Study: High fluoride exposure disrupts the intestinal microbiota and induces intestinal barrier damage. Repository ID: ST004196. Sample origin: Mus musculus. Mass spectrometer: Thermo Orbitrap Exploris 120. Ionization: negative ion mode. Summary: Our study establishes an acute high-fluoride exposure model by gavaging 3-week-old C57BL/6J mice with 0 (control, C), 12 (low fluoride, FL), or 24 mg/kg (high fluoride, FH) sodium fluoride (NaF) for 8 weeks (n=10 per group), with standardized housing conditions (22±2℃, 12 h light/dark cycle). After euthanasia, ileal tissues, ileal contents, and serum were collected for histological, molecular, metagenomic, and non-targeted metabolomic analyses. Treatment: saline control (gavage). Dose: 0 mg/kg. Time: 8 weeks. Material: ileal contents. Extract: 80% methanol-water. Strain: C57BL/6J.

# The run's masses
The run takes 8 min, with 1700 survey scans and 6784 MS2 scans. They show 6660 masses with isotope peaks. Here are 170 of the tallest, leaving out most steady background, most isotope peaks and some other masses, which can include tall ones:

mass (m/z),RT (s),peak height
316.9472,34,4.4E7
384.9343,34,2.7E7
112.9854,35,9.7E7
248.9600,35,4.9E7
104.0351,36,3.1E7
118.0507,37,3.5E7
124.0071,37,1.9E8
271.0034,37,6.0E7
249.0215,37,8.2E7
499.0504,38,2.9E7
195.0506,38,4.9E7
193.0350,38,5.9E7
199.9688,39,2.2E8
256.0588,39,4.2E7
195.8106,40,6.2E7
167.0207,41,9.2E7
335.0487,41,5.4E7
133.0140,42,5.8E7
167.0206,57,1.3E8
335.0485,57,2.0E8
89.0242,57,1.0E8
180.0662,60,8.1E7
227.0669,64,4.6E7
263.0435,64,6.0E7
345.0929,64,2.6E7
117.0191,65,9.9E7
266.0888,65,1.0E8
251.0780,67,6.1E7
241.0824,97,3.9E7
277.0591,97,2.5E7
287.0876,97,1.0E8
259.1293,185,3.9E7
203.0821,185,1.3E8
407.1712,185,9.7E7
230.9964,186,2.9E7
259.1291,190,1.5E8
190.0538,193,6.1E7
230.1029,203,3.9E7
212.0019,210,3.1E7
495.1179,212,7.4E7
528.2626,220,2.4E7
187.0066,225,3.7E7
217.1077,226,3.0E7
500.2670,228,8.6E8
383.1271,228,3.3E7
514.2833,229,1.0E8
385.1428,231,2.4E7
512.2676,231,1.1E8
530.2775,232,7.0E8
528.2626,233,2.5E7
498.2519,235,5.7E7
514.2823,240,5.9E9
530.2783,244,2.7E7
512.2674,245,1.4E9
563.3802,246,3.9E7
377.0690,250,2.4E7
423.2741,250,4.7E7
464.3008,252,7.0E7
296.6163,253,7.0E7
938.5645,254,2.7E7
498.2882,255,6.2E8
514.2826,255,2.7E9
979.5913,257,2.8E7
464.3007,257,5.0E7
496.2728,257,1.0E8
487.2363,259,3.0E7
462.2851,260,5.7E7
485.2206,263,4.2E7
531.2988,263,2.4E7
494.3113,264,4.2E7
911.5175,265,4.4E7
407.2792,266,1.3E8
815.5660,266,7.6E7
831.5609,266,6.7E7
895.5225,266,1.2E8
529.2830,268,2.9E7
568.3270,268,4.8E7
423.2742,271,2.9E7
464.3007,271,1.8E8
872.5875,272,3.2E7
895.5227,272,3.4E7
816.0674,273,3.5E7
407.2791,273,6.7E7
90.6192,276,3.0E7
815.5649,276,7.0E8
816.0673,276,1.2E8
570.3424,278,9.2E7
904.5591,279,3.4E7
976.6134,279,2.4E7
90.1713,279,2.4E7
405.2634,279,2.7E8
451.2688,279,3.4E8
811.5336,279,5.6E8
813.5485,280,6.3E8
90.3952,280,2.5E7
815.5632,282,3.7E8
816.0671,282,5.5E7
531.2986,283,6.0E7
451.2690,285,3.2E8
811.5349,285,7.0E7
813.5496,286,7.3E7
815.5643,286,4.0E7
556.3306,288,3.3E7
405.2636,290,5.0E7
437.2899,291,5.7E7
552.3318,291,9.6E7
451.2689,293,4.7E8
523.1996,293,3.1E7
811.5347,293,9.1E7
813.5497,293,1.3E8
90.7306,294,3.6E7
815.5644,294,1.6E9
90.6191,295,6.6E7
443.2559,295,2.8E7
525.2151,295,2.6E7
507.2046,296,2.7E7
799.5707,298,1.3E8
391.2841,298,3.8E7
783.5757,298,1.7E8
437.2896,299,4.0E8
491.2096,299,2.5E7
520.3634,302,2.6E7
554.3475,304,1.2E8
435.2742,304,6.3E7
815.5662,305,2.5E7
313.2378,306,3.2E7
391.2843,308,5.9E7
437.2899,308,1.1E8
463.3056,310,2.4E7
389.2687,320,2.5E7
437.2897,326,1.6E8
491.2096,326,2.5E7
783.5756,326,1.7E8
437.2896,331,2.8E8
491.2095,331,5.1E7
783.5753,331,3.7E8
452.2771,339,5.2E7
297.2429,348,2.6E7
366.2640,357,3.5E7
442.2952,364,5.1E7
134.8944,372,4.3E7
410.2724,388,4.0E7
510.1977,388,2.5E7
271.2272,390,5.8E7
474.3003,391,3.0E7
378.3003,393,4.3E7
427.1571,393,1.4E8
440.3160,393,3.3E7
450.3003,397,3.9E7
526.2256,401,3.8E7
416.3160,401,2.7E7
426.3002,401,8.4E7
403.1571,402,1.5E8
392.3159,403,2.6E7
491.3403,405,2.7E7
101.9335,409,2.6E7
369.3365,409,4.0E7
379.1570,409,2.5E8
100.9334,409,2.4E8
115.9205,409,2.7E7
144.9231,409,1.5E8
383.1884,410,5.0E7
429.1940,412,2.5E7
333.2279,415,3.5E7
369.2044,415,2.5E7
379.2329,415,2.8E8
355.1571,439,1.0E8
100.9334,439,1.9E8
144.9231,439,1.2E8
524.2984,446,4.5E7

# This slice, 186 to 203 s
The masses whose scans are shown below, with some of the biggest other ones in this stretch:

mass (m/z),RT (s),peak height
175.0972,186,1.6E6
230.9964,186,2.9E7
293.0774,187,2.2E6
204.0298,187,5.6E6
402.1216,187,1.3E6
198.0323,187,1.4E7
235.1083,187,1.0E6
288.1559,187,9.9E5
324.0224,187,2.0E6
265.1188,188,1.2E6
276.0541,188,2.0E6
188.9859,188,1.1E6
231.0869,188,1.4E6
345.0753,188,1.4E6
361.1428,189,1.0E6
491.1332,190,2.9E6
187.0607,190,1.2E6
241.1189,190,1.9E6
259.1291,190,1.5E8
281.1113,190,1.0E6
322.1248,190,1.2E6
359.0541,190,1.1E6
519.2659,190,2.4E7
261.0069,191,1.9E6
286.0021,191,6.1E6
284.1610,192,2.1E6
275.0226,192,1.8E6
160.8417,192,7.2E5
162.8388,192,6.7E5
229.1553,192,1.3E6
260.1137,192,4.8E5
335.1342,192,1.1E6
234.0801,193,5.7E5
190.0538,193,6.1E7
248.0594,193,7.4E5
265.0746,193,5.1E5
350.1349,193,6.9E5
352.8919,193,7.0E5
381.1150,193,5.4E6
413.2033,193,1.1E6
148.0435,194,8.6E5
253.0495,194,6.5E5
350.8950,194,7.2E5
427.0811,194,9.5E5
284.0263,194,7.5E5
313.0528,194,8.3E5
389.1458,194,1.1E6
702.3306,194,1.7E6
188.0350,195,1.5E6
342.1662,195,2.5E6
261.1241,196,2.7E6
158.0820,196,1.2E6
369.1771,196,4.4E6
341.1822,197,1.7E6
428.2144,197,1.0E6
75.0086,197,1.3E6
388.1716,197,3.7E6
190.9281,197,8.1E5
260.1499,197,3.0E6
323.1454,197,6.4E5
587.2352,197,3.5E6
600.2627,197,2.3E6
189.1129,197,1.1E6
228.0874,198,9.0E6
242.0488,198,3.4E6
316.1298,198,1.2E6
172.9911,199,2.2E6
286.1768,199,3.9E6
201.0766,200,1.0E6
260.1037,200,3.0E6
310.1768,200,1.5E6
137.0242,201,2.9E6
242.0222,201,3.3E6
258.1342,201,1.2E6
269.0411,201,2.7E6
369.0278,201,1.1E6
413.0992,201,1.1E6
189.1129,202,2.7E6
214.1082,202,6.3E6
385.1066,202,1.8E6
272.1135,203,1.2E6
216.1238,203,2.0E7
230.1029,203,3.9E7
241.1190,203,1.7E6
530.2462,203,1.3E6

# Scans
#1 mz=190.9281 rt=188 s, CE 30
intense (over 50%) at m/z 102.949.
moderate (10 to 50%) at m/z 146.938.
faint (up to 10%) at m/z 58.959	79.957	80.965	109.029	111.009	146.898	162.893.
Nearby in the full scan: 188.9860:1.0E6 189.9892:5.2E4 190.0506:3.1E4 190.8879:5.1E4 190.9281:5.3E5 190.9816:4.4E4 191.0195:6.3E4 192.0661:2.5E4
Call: Likely inorganic or metal-containing ion.

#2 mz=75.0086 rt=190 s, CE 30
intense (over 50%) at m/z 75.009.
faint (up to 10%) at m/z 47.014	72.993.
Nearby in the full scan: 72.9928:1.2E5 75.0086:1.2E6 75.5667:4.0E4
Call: Ion formula C2H3O3-; adduct and structure open. This scan alone may not settle the call.

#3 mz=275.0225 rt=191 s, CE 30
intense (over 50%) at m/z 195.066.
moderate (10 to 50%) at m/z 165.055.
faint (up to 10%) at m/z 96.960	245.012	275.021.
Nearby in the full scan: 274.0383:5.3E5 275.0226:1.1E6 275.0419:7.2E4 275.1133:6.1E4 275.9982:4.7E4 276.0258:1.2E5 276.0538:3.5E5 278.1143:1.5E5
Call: C10H11O7S-; most likely C10H12O7S as [M-H]-. No structure assigned.
Annotated peaks: 165.055 = C9H9O3- | 195.066 = C10H11O4- | 275.021 = C10H11O7S- (precursor)
Possible structures for C10H12O7S [M-H]- (probability): COc1cc(C(=O)CCO)ccc1OS(=O)(=O)O (in silico): 0.17 | other: 0.83

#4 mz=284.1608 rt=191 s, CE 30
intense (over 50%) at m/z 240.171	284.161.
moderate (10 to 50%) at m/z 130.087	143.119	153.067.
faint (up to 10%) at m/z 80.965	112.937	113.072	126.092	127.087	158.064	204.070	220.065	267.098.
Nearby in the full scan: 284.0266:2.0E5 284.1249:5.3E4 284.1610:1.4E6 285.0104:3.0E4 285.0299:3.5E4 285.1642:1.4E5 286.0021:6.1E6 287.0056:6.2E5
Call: Ion formula C13H22N3O4-; adduct and structure open.
Annotated peaks: 127.087 = C6H11N2O- | 130.087 = C6H12NO2- | 143.119 = C7H15N2O- | 153.067 = C7H9N2O2- | 240.171 = C12H22N3O2- | 284.161 = C13H22N3O4- (precursor)

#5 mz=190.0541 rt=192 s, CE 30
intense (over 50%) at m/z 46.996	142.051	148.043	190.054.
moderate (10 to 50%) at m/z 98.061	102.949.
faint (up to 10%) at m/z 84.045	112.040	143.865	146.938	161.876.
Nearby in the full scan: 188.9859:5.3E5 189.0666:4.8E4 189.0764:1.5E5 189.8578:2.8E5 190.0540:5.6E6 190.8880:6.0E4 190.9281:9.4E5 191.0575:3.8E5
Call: N-acetyl-dl-methionine, C7H13NO3S, [M-H]-, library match (level 2). SMILES CSCCC(NC(C)=O)C(=O)O.
Annotated peaks: 46.996 = CH3S- | 84.045 = C4H6NO- | 98.061 = C5H8NO- | 112.040 = C5H6NO2- | 142.051 = C6H8NO3- | 148.043 = C5H10NO2S- | 190.054 = C7H12NO3S- (precursor)

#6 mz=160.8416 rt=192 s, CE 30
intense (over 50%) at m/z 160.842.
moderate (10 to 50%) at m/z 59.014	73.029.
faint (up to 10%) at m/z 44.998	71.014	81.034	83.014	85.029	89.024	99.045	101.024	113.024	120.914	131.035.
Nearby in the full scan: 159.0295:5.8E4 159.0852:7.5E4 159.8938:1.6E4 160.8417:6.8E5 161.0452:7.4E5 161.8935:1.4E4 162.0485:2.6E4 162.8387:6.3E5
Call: No annotation. The spectrum may be mixed.

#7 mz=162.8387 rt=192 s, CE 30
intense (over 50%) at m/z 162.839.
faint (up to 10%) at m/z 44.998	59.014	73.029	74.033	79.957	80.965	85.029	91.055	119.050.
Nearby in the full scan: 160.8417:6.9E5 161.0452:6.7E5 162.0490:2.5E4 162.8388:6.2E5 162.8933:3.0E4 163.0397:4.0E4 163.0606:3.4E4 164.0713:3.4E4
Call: No annotation.

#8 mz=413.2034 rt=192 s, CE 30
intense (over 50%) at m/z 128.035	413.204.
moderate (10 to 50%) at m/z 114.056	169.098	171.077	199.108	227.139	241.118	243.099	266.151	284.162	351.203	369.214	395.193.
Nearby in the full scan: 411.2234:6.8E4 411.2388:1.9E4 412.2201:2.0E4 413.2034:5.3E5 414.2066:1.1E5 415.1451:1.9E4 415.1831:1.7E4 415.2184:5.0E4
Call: C18H29N4O7-; most likely C18H30N4O7 as [M-H]-. No structure assigned. Likely class: Polypeptides.
Annotated peaks: 114.056 = C5H8NO2- | 128.035 = C5H6NO3- | 169.098 = C8H13N2O2- | 171.077 = C7H11N2O3- | 199.108 = C9H15N2O3- | 227.139 = C11H19N2O3- | 241.118 = C11H17N2O4- | 243.099 = C10H15N2O5- | 266.151 = C13H20N3O3- | 284.162 = C13H22N3O4- | 351.203 = C17H27N4O4- | 369.214 = C17H29N4O5- | 395.193 = C18H27N4O6- | 413.204 = C18H29N4O7- (precursor)
Possible structures for C18H30N4O7 [M-H]- (probability): CC(C)CC(N)C(=O)NCC(=O)N1CCCC1C(=O)NC(CCC(=O)O)C(=O)O (in silico): 0.05 | CCC(C)C(NC(=O)CN)C(=O)N1CCCC1C(=O)NC(CCC(=O)O)C(=O)O (in silico): 0.05 | CC(C)CC(NC(=O)CN)C(=O)N1CCCC1C(=O)NC(CCC(=O)O)C(=O)O (in silico): 0.03 | other: 0.87

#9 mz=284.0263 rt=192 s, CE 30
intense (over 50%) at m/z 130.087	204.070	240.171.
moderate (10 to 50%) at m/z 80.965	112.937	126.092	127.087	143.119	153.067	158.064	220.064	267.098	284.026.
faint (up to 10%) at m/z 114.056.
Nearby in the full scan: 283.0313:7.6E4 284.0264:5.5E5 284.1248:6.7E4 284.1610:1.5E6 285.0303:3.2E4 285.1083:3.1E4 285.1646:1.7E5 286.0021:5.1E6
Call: Tentative composition C8H14NO6S2-. The spectrum may be mixed.
Annotated peaks: 80.965 = HO3S- | 112.937 = HO3S2- | 114.056 = C5H8NO2- | 126.092 = C7H12NO- | 130.087 = C6H12NO2- | 158.064 = C7H12NOS- | 204.070 = C8H14NO3S- | 220.064 = C8H14NO4S- | 284.026 = C8H14NO6S2- (precursor)

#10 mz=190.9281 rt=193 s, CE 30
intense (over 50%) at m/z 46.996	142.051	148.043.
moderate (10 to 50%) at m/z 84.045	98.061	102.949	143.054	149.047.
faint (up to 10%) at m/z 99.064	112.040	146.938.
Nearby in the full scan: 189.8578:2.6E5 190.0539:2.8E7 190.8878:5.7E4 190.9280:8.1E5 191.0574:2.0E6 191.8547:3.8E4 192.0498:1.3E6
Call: Likely inorganic or metal-containing ion. This scan alone may not settle the call. The spectrum may be mixed.

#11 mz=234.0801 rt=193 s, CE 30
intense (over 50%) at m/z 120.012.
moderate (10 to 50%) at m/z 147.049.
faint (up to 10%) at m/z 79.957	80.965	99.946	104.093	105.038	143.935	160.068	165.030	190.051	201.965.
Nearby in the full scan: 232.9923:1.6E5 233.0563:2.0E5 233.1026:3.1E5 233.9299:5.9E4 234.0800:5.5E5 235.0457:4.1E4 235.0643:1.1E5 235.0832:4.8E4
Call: C9H16NO4S-; most likely C9H17NO4S as [M-H]-. No structure assigned.
Annotated peaks: 80.965 = HO3S- | 105.038 = C4H9OS- | 120.012 = C3H6NO2S- | 147.049 = C6H11O2S-

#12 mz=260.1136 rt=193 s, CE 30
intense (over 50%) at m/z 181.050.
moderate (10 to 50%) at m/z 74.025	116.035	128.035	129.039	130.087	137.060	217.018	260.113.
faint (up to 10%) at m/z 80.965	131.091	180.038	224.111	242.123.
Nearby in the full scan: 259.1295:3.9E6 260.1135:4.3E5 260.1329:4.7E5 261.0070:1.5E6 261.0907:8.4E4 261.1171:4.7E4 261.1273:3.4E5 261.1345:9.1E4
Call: C11H18NO6-; most likely C11H19NO6 as [M-H]-. No structure assigned.
Annotated peaks: 74.025 = C2H4NO2- | 116.035 = C4H6NO3- | 128.035 = C5H6NO3- | 130.087 = C6H12NO2- | 137.060 = C8H9O2- | 181.050 = C9H9O4- | 260.113 = C11H18NO6- (precursor)
Possible structures for C11H19NO6 [M-H]- (probability): O=C(O)CCCCCC(O)CC(=O)NCC(=O)O (in silico): 0.15 | other: 0.85

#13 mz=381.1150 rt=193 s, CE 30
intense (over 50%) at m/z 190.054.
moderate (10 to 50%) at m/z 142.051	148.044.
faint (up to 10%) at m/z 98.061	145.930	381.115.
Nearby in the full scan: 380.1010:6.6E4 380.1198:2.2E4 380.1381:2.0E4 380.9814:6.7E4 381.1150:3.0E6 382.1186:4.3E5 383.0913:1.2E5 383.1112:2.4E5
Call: Appears at about the same time as scan 5, and together they fit one molecule, C7H13NO3S, as [M-H]- there and [2M-H]- here. The ion is then C14H25N2O6S2-.
Annotated peaks: 142.051 = C6H8NO3- | 148.044 = C5H10NO2S- | 190.054 = C7H12NO3S- | 381.115 = C14H25N2O6S2- (precursor)

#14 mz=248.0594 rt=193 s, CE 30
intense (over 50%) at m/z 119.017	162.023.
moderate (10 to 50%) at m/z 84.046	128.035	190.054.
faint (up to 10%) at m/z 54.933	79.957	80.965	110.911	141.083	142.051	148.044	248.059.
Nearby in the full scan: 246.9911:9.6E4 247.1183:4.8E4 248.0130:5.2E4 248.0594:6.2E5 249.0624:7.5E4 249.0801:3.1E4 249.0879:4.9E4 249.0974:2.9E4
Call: Ion formula C9H14NO5S-; adduct and structure open.
Annotated peaks: 80.965 = HO3S- | 84.046 = C4H6NO- | 119.017 = C4H7O2S- | 128.035 = C5H6NO3- | 142.051 = C6H8NO3- | 162.023 = C5H8NO3S- | 190.054 = C7H12NO3S- | 248.059 = C9H14NO5S- (precursor)

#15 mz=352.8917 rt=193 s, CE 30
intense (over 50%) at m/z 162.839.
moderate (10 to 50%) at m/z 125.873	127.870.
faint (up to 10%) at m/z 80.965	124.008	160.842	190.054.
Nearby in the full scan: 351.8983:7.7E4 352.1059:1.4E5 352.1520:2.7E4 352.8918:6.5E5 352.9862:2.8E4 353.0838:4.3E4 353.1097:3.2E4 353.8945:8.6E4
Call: Likely inorganic or metal-containing ion.

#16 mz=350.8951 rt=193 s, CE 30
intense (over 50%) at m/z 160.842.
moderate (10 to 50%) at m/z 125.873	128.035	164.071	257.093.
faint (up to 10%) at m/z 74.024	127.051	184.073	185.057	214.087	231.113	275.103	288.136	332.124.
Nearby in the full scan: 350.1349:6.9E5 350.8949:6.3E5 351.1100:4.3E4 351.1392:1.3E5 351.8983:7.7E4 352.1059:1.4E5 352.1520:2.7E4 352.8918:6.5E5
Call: Likely inorganic or metal-containing ion. The spectrum may be mixed.

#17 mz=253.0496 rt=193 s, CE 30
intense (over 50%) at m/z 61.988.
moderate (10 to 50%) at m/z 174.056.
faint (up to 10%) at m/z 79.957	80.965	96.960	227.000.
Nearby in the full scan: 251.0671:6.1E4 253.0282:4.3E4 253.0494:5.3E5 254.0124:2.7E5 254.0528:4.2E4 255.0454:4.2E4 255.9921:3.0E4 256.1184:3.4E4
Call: Elutes with scan 5, and together they fit one molecule, C7H13NO3S, as [M-H]- there and [M+NO3]- here. That would make the ion C7H13N2O6S-.
Annotated peaks: 80.965 = HO3S- | 96.960 = HO4S-

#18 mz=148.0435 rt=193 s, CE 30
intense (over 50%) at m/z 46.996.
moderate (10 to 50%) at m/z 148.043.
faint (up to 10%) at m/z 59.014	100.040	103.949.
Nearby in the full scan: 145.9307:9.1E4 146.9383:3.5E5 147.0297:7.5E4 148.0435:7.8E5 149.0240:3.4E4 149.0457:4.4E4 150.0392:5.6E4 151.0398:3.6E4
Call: Elutes with scan 5, which has this ion among its fragments, so it may be a piece formed before the scan. Without that clue: Ion formula C5H10NO2S-; adduct and structure open.
Annotated peaks: 46.996 = CH3S- | 100.040 = C4H6NO2- | 148.043 = C5H10NO2S- (precursor)

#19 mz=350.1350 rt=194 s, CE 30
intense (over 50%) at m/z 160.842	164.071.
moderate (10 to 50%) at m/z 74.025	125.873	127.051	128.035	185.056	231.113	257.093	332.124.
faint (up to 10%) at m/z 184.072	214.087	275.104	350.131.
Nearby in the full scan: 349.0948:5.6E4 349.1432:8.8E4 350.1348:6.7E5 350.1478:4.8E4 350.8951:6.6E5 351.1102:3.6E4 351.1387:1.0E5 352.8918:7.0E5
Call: Ion formula C16H20N3O6-; adduct and structure open. The spectrum may be mixed.
Annotated peaks: 74.025 = C2H4NO2- | 127.051 = C5H7N2O2- | 128.035 = C5H6NO3- | 164.071 = C9H10NO2- | 184.072 = C7H10N3O3- | 185.056 = C7H9N2O4- | 214.087 = C13H12NO2- | 231.113 = C13H15N2O2- | 257.093 = C14H13N2O3- | 275.104 = C14H15N2O4- | 332.124 = C16H18N3O5- | 350.131 = C16H20N3O6- (precursor)

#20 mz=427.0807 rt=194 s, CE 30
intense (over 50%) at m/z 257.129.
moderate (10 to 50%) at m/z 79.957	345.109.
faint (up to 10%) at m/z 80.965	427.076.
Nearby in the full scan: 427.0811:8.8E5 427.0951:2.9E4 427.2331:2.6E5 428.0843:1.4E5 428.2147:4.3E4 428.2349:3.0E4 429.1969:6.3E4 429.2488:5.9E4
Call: Formula candidates: C17H19N2O9S-, score 0.87. If C17H19N2O9S-: peaks explained: 345.109 C17H17N2O6-, 257.129 C15H17N2O2-.

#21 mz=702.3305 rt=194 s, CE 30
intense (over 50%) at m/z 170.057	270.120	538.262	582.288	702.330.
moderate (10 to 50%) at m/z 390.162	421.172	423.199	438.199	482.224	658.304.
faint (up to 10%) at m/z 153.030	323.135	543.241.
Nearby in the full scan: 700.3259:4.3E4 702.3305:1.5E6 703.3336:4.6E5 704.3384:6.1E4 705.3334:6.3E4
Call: Not annotated.

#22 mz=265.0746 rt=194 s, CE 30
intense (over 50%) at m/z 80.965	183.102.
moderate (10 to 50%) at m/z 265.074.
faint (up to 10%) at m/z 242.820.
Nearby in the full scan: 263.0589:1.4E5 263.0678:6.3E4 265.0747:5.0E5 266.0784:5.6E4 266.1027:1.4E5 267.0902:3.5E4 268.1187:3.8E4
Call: Tentative composition C10H17O6S-.
Annotated peaks: 80.965 = HO3S- | 183.102 = C10H15O3- | 265.074 = C10H17O6S- (precursor)

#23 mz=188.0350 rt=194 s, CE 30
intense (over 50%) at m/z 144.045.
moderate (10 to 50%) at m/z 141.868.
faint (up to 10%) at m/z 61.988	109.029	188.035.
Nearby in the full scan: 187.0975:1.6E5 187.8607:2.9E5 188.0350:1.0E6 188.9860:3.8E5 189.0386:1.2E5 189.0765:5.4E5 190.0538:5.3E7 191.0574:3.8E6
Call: C10H6NO3-; most likely C10H7NO3 as [M-H]-. No structure assigned.
Annotated peaks: 144.045 = C9H6NO- | 188.035 = C10H6NO3- (precursor)
Possible structures for C10H7NO3 [M-H]- (probability): Kynurenic acid, O=C(O)c1cc(=O)c2ccccc2[nH]1: 0.35 | 4-oxo-1H-quinoline-3-carboxylic acid, O=C(O)c1cnc2ccccc2c1O: 0.04 | other: 0.61

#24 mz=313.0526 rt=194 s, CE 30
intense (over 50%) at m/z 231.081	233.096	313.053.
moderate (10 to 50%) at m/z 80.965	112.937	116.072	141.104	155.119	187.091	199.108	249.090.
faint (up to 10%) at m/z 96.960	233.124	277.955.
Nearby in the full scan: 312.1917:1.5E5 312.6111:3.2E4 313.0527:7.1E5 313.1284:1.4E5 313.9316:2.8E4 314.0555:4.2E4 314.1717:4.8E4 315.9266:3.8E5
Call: C9H17N2O6S2-; most likely C9H18N2O6S2 as [M-H]-. No structure assigned.
Annotated peaks: 80.965 = HO3S- | 96.960 = HO4S- | 112.937 = HO3S2- | 116.072 = C5H10NO2- | 141.104 = C7H13N2O- | 155.119 = C8H15N2O- | 187.091 = C8H15N2OS- | 199.108 = C9H15N2O3- | 231.081 = C9H15N2O3S- | 233.096 = C9H17N2O3S- | 249.090 = C9H17N2O4S- | 313.053 = C9H17N2O6S2- (precursor)

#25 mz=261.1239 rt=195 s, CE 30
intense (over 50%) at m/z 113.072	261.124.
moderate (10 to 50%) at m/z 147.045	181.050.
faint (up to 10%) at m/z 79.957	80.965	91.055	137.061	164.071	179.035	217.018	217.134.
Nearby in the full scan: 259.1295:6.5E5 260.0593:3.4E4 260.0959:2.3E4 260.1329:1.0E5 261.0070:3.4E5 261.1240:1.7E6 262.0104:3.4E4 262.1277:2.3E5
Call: Ion formula C14H17N2O3-; adduct and structure open.
Annotated peaks: 91.055 = C7H7- | 113.072 = C5H9N2O- | 137.061 = C8H9O2- | 147.045 = C9H7O2- | 164.071 = C9H10NO2- | 217.134 = C13H17N2O- | 261.124 = C14H17N2O3- (precursor)

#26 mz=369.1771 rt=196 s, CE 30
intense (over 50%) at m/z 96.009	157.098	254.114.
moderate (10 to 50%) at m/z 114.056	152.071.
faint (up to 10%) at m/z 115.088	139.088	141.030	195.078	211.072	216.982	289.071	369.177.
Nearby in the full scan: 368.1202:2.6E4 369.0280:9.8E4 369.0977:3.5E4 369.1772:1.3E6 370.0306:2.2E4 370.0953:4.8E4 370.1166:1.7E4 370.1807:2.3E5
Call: Ion formula C16H25N4O6-; adduct and structure open.
Annotated peaks: 96.009 = C4H2NO2- | 114.056 = C5H8NO2- | 152.071 = C8H10NO2- | 157.098 = C7H13N2O2- | 211.072 = C9H11N2O4- | 254.114 = C11H16N3O4- | 369.177 = C16H25N4O6- (precursor)

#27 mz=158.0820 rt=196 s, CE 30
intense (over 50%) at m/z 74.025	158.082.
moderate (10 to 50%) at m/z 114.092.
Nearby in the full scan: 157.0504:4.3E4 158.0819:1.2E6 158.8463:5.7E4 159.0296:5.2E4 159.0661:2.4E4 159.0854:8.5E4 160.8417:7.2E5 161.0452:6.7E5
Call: C7H12NO3-; most likely C7H13NO3 as [M-H]-. No structure assigned. Likely class: Carboxylic acids and derivatives.
Annotated peaks: 74.025 = C2H4NO2- | 114.092 = C6H12NO- | 158.082 = C7H12NO3- (precursor)
Possible structures for C7H13NO3 [M-H]- (probability): Isovalerylglycine, CC(C)CC(=O)NCC(=O)O: 0.08 | Gly-C5:0, CCCCC(=O)NCC(=O)O: 0.07 | 2-methylbutyrylglycine, CCC(C)C(=O)NCC(=O)O: 0.05 | other: 0.80

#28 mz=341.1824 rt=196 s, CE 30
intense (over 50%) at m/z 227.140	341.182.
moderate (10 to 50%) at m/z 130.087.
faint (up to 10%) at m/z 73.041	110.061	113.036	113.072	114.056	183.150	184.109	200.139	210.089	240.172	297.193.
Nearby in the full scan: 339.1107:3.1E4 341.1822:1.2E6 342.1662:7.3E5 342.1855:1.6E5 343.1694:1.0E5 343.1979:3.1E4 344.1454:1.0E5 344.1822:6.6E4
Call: C15H25N4O5-; most likely C15H26N4O5 as [M-H]-. No structure assigned.
Annotated peaks: 73.041 = C2H5N2O- | 113.036 = C4H5N2O2- | 130.087 = C6H12NO2- | 183.150 = C10H19N2O- | 200.139 = C9H18N3O2- | 227.140 = C11H19N2O3- | 240.172 = C12H22N3O2- | 297.193 = C14H25N4O3- | 341.182 = C15H25N4O5- (precursor)

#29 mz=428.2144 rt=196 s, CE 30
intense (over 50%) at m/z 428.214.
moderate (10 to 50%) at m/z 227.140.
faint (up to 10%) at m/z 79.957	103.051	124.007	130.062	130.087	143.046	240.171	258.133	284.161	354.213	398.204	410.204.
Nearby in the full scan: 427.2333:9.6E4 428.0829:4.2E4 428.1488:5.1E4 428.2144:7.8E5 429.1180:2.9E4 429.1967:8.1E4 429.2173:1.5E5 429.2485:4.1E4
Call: C18H30N5O7-; most likely C18H31N5O7 as [M-H]-. No structure assigned.
Annotated peaks: 103.051 = C3H7N2O2- | 130.062 = C4H8N3O2- | 130.087 = C6H12NO2- | 143.046 = C5H7N2O3- | 227.140 = C11H19N2O3- | 240.171 = C12H22N3O2- | 258.133 = C10H18N4O4-• | 284.161 = C13H22N3O4- | 398.204 = C17H28N5O6- | 410.204 = C18H28N5O6- | 428.214 = C18H30N5O7- (precursor)

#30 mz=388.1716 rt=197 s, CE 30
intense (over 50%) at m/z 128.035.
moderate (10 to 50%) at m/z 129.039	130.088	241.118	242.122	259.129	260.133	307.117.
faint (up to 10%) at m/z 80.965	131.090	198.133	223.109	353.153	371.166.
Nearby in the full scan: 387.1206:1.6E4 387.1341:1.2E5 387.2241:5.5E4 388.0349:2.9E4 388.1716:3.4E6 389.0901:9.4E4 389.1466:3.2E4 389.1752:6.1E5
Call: C16H26N3O8-; most likely C16H27N3O8 as [M-H]-. No structure assigned.
Annotated peaks: 128.035 = C5H6NO3- | 130.088 = C6H12NO2- | 241.118 = C11H17N2O4- | 259.129 = C11H19N2O5-

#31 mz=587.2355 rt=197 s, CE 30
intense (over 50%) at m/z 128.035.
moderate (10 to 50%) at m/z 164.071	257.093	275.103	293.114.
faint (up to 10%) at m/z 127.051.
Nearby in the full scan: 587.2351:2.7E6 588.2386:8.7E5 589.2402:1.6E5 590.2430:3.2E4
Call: Ion formula C28H35N4O10-; adduct and structure open.
Annotated peaks: 127.051 = C5H7N2O2- | 128.035 = C5H6NO3- | 164.071 = C9H10NO2- | 257.093 = C14H13N2O3- | 275.103 = C14H15N2O4- | 293.114 = C14H17N2O5-

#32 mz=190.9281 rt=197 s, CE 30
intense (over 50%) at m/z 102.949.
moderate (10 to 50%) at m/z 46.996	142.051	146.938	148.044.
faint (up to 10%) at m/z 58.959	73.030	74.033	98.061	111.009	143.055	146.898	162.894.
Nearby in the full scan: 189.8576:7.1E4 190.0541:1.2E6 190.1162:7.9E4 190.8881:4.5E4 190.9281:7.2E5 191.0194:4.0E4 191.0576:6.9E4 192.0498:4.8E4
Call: Likely inorganic or metal-containing ion.

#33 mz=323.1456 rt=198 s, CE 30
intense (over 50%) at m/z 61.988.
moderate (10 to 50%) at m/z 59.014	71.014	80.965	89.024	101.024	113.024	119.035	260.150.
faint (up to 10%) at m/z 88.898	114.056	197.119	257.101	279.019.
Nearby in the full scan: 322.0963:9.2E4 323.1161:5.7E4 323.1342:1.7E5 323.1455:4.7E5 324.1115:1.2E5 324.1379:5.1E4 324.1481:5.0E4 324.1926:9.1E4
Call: Ion formula C12H23N2O8-; adduct and structure open.
Annotated peaks: 59.014 = C2H3O2- | 71.014 = C3H3O2- | 89.024 = C3H5O3- | 101.024 = C4H5O3- | 113.024 = C5H5O3- | 114.056 = C5H8NO2- | 119.035 = C4H7O4- | 197.119 = C11H17O3-

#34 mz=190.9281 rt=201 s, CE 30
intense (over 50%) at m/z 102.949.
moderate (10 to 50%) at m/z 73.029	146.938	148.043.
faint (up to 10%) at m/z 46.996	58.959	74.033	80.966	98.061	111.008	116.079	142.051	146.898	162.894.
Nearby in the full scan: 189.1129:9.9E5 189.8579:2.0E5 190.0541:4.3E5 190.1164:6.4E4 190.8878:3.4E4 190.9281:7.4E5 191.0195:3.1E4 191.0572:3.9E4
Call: Likely inorganic or metal-containing ion.

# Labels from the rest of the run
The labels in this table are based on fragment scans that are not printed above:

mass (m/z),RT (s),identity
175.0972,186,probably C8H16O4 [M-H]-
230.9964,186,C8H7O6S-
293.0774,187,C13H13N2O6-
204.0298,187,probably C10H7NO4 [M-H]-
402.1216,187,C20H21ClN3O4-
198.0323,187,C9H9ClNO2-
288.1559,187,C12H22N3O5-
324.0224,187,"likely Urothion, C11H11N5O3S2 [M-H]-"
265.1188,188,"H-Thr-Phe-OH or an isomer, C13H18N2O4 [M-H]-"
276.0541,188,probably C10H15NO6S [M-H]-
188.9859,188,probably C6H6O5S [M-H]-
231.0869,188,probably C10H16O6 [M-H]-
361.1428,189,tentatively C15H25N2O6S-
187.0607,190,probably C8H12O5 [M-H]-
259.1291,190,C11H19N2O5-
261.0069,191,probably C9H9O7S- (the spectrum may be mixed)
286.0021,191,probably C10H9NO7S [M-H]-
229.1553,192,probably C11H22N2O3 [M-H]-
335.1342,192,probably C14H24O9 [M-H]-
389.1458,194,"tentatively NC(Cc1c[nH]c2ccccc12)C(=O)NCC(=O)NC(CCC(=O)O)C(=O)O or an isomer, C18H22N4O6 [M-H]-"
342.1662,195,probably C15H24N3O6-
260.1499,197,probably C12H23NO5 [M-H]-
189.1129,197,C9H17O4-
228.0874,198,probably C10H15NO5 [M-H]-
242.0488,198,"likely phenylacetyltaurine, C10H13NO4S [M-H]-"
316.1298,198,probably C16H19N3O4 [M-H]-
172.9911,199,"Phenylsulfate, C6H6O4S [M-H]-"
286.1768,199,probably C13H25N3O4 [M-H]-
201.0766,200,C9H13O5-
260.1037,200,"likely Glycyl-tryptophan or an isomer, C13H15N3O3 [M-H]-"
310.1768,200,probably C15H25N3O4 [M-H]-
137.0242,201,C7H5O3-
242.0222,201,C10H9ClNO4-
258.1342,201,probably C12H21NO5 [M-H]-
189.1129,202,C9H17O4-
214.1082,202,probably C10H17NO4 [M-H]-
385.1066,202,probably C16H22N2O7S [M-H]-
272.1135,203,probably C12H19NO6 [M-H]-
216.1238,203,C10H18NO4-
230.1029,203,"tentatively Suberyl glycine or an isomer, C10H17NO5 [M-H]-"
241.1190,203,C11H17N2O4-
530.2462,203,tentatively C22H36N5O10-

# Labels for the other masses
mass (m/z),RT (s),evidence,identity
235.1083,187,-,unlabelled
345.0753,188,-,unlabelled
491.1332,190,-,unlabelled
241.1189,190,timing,probably [M-H-H2O]- of the molecule that gives 259.1291 (C11H20N2O5)
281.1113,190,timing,probably [M+Na-2H]- of the molecule that gives 259.1291 (C11H20N2O5)
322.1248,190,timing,probably [M+NO3]- of the molecule that gives 259.1291 (C11H20N2O5)
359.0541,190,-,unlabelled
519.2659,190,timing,probably [2M-H]- of the molecule that gives 259.1291 (C11H20N2O5)
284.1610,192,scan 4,C13H22N3O4-
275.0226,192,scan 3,probably C10H12O7S [M-H]-
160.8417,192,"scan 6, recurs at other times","unlabelled (perhaps background, or a peak's tail)"
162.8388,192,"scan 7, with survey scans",probably an isotope peak of 160.8417
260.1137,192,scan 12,probably C11H19NO6 [M-H]-
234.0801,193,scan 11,probably C9H17NO4S [M-H]-
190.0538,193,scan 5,"putatively N-acetyl-dl-methionine, C7H13NO3S [M-H]-"
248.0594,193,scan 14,C9H14NO5S-
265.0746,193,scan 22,tentatively C10H17O6S-
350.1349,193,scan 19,C16H20N3O6- (the spectrum may be mixed)
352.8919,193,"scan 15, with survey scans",probably an isotope peak of 350.8950
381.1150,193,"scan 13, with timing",probably [2M-H]- of the molecule that gives 190.0538 (putatively N-acetyl-dl-methionine)
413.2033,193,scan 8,probably C18H30N4O7 [M-H]-
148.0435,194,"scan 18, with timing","C5H10NO2S-, probably an in-source fragment of the molecule that gives 190.0538 (putatively N-acetyl-dl-methionine)"
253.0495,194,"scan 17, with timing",probably [M+NO3]- of the molecule that gives 190.0538 (putatively N-acetyl-dl-methionine)
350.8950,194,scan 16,probably an inorganic or metal-containing ion
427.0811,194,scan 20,unlabelled
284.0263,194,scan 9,tentatively C8H14NO6S2- (the spectrum may be mixed)
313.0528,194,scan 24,probably C9H18N2O6S2 [M-H]-
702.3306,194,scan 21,unlabelled
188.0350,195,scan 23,probably C10H7NO3 [M-H]-
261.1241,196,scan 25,C14H17N2O3-
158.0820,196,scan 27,probably C7H13NO3 [M-H]-
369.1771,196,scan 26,C16H25N4O6-
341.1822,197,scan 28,probably C15H26N4O5 [M-H]-
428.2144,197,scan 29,probably C18H31N5O7 [M-H]-
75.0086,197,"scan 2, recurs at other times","probably C2H3O3- (perhaps background, or a peak's tail)"
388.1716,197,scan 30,probably C16H27N3O8 [M-H]-
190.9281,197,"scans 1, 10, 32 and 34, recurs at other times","probably an inorganic or metal-containing ion (perhaps background, or a peak's tail)"
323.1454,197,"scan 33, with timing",probably [M+NO3]- of the molecule that gives 260.1499 (C12H23NO5)
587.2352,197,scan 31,C28H35N4O10-
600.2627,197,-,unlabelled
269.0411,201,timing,probably [M+NO3]- of the molecule that gives 242.0222 (C10H9NO4)
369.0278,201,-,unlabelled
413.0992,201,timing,probably [2M-H]- of the molecule that gives 242.0222 (C10H9NO4)

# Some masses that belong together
- At 190 s, 5 masses probably come from one molecule, C11H20N2O5: 259.1291 [M-H]-, 322.1248 [M+NO3]-, 281.1113 [M+Na-2H]-, 241.1189 [M-H-H2O]- and 519.2659 [2M-H]-.
- At 193 s, 4 masses probably come from one molecule, putatively N-acetyl-dl-methionine (C7H13NO3S): 190.0538 [M-H]-, 253.0495 [M+NO3]-, 381.1150 [2M-H]- and 148.0435 fragment.
- At 197 s, 2 masses probably come from one molecule, C12H23NO5: 260.1499 [M-H]- and 323.1454 [M+NO3]-.
- At 201 s, 3 masses probably come from one molecule, C10H9NO4: 242.0222 [M+Cl]-, 269.0411 [M+NO3]- and 413.0992 [2M-H]-.